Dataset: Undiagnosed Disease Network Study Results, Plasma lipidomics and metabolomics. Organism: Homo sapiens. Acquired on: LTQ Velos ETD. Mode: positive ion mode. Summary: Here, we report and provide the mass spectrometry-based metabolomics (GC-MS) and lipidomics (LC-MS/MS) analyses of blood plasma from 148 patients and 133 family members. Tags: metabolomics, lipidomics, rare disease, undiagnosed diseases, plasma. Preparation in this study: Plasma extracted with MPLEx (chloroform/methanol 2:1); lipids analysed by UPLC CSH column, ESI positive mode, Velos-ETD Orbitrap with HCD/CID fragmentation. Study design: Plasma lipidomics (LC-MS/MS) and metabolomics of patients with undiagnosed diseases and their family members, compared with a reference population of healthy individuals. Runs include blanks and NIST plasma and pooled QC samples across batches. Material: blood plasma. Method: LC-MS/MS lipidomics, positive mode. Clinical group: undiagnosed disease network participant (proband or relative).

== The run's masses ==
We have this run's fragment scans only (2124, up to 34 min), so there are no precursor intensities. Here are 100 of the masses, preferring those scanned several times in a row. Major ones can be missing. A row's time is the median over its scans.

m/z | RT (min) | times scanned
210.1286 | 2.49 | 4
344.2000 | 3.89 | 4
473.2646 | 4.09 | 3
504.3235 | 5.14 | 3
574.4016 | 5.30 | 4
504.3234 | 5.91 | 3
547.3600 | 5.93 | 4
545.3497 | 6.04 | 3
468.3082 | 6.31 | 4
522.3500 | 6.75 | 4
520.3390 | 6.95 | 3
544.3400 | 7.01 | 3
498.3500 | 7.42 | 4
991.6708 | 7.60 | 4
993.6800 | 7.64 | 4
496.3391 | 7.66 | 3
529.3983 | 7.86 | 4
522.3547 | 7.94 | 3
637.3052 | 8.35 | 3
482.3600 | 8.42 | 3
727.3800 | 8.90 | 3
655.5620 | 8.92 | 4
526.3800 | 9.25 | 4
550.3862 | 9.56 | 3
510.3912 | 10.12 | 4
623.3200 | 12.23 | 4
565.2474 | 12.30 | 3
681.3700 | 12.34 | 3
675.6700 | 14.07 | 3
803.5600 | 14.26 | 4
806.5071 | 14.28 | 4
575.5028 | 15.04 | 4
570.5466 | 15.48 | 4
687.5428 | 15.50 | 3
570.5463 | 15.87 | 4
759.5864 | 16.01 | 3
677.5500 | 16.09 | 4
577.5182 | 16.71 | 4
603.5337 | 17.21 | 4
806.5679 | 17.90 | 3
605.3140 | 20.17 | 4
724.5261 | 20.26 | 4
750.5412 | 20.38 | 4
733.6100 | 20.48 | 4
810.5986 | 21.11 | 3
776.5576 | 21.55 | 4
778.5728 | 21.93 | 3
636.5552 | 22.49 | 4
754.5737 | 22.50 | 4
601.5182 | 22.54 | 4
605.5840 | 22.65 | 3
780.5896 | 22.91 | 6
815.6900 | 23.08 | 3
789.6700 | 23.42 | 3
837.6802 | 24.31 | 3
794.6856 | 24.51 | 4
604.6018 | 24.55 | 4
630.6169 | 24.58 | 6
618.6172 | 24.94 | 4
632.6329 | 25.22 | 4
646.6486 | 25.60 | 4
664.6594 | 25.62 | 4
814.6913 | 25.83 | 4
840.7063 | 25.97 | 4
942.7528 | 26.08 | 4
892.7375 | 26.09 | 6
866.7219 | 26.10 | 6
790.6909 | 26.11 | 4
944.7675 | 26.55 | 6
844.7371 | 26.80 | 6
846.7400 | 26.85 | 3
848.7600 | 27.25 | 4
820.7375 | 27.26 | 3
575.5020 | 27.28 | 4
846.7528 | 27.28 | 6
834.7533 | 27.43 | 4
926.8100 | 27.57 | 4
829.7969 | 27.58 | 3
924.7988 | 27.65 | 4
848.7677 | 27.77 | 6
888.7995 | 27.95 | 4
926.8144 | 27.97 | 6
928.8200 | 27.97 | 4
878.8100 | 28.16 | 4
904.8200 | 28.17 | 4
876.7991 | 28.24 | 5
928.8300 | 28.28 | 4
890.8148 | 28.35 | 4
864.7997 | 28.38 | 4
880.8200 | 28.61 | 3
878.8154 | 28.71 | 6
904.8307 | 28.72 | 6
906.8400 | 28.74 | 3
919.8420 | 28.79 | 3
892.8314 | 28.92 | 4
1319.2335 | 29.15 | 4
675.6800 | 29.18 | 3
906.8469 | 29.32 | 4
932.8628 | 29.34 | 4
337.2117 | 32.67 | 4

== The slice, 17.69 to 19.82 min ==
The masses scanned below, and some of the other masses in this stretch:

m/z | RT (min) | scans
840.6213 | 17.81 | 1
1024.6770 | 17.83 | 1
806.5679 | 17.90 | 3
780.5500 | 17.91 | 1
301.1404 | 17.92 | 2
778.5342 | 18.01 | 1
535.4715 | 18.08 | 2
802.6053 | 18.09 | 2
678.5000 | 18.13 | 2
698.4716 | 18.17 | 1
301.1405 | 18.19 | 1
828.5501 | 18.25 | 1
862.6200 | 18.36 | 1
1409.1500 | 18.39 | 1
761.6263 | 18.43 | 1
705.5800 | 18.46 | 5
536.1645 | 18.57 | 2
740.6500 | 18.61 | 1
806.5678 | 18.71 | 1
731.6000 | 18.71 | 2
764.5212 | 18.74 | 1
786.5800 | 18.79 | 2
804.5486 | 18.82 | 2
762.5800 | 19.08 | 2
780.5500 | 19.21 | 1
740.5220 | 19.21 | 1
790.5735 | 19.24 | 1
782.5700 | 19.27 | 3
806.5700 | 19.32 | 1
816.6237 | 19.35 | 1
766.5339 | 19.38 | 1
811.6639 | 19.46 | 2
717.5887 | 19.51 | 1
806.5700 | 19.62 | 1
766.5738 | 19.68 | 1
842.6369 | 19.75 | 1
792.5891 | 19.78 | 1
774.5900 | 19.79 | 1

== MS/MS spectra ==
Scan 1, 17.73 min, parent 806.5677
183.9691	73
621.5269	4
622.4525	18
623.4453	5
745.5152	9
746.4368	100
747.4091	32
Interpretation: Ion formula probably C46H81NO8P+. This scan alone may not settle the call. Much of the strong signal is not assigned to this ion.

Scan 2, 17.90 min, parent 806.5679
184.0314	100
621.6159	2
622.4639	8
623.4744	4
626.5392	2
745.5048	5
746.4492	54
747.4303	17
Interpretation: Ion C46H81NO8P+, likely [M+H]+ of C46H80NO8P; structure open. This scan alone may not settle the call. (p = 0.76)

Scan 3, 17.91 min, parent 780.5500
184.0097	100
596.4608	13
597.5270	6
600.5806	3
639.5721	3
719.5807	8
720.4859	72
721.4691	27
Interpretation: Ion formula probably C44H79NO8P+. This scan alone may not settle the call.

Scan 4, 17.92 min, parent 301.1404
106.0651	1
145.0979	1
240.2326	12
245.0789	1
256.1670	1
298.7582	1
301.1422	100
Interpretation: Ion C16H22NaO4+, likely [M+Na]+ of C16H22O4; structure open.

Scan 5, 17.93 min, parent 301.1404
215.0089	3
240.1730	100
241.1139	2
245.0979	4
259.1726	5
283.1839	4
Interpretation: Ion formula probably C16H22NaO4+. This scan alone may not settle the call. Much of the strong signal is not assigned to this ion.

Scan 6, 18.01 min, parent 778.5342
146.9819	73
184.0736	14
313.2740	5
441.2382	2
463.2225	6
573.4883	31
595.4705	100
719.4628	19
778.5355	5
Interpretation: Ion formula probably C42H78NNaO8P+. (p = 0.51). Likely class: Glycerophospholipids.
Peak assignments:
  146.9819 = C2H5NaO4P+
  313.2740 = C19H37O3+
  463.2225 = C23H37NaO6P+
  573.4883 = C37H65O4+
  719.4628 = C39H69NaO8P+ loss of C3H9N
  778.5355 = C42H78NNaO8P+ (precursor)

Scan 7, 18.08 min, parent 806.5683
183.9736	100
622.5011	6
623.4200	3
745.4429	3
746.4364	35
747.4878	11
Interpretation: Ion formula probably C46H81NO8P+. Much of the strong signal is not assigned to this ion.

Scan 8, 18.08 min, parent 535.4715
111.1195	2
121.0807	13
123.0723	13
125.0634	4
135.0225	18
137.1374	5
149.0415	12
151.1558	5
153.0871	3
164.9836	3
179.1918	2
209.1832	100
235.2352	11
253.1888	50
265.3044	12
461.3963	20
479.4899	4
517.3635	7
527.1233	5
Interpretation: Composition C34H63O4+; not identified further. This scan alone may not settle the call. Much of the strong signal is not assigned to this ion.

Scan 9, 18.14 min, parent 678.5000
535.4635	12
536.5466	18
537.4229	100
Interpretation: Ion formula probably C44H69ClNO2+. (p = 0.72).
Peak assignments:
  535.4635 = C35H64ClO+
  537.4229 = C37H58Cl+

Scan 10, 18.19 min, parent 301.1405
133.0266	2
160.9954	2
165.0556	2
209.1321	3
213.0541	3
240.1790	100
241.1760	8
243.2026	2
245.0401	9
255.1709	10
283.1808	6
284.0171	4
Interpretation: Composition C16H22NaO4+; not identified further. This ion alone may not settle the call. Much of the strong signal is not assigned to this ion.

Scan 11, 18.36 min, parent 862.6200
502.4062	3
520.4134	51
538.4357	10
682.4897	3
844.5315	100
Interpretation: Ion formula probably C46H88NO13+. This scan alone may not settle the call. Much of the strong signal is not assigned to this ion.

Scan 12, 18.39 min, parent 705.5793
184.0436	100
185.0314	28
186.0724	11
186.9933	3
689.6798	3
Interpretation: Ion formula probably C40H82O7P+. This scan alone may not settle the call.

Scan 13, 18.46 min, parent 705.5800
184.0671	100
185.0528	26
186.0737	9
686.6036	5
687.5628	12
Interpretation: Ion formula probably C40H82O7P+. This scan alone may not settle the call. Much of the strong signal is not assigned to this ion.

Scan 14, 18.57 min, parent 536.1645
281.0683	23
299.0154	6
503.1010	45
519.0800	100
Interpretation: Likely siloxane background ion. This scan alone may not settle the call. (p = 0.93)

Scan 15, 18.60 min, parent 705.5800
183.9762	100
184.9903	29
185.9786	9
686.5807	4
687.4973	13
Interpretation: Ion formula probably C40H82O7P+. This scan alone may not settle the call.

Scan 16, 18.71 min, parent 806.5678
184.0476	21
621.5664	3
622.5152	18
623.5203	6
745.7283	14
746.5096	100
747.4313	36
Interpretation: Ion C46H81NO8P+, likely [M+H]+ of C46H80NO8P; structure open. This scan alone may not settle the call. (p = 0.81).
Peak assignments:
  622.5152 = C34H73NO6P+
  746.5096 = C43H73NO7P+ loss of C3H8O

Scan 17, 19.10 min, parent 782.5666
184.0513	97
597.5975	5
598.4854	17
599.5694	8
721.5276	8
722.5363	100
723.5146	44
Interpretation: Ion formula probably C44H81NO8P+. This scan alone may not settle the call.

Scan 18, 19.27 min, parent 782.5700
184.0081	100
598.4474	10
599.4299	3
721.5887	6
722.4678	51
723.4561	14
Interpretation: Ion formula probably C44H81NO8P+.

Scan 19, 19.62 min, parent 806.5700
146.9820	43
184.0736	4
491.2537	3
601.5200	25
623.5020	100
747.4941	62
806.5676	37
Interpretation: Likely the lipid PC 36:3 (C44H82NO8P, [M+Na]+). (p = 0.84).
Peak assignments:
  146.9820 = C2H5NaO4P+
  601.5200 = C39H69O4+
  747.4941 = C41H73NaO8P+ loss of C3H9N
  806.5676 = C44H82NNaO8P+ (precursor)

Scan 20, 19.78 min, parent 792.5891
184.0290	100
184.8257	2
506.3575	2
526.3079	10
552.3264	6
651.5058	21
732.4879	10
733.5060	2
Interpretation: Ion formula probably C46H83NO7P+. (p = 0.74).
Peak assignments:
  184.0290 = C8H9O3P+•

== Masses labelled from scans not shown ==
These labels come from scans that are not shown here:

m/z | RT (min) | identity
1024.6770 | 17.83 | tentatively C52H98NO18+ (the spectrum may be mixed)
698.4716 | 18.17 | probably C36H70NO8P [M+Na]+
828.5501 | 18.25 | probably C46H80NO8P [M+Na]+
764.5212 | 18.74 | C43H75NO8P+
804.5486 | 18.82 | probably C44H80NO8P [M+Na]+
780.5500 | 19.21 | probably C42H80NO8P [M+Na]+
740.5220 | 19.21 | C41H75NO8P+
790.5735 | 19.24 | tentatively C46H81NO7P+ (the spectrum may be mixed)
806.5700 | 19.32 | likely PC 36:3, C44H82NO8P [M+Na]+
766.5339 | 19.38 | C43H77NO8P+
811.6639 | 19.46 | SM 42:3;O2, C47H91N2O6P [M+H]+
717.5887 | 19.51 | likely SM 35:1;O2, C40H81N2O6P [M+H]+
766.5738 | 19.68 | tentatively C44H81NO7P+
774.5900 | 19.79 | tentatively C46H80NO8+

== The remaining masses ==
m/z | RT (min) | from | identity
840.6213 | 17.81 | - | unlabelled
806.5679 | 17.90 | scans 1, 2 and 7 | probably C46H80NO8P [M+H]+
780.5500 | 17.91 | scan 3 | tentatively C44H79NO8P+
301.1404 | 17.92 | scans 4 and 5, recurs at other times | probably C16H22O4 [M+Na]+ (perhaps background, or a peak's tail)
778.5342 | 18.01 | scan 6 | tentatively C42H78NNaO8P+
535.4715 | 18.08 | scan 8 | probably C34H63O4+ (the spectrum may be mixed)
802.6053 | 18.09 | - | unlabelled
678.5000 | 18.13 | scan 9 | tentatively C44H69ClNO2+
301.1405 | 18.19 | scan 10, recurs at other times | probably C16H22NaO4+ (the spectrum may be mixed) (perhaps background, or a peak's tail)
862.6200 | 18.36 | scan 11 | tentatively C46H88NO13+ (the spectrum may be mixed)
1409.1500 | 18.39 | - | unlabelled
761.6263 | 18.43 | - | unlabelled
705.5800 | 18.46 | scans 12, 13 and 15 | tentatively C40H82O7P+
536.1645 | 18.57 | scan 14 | probably a siloxane background ion
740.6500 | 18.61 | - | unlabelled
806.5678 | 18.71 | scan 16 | probably C46H80NO8P [M+H]+
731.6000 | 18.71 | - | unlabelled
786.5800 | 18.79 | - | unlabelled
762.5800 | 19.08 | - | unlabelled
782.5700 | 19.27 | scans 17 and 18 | tentatively C44H81NO8P+
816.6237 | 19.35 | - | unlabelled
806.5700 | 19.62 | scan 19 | likely PC 36:3, C44H82NO8P [M+Na]+
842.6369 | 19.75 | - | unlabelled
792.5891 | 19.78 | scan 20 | tentatively C46H83NO7P+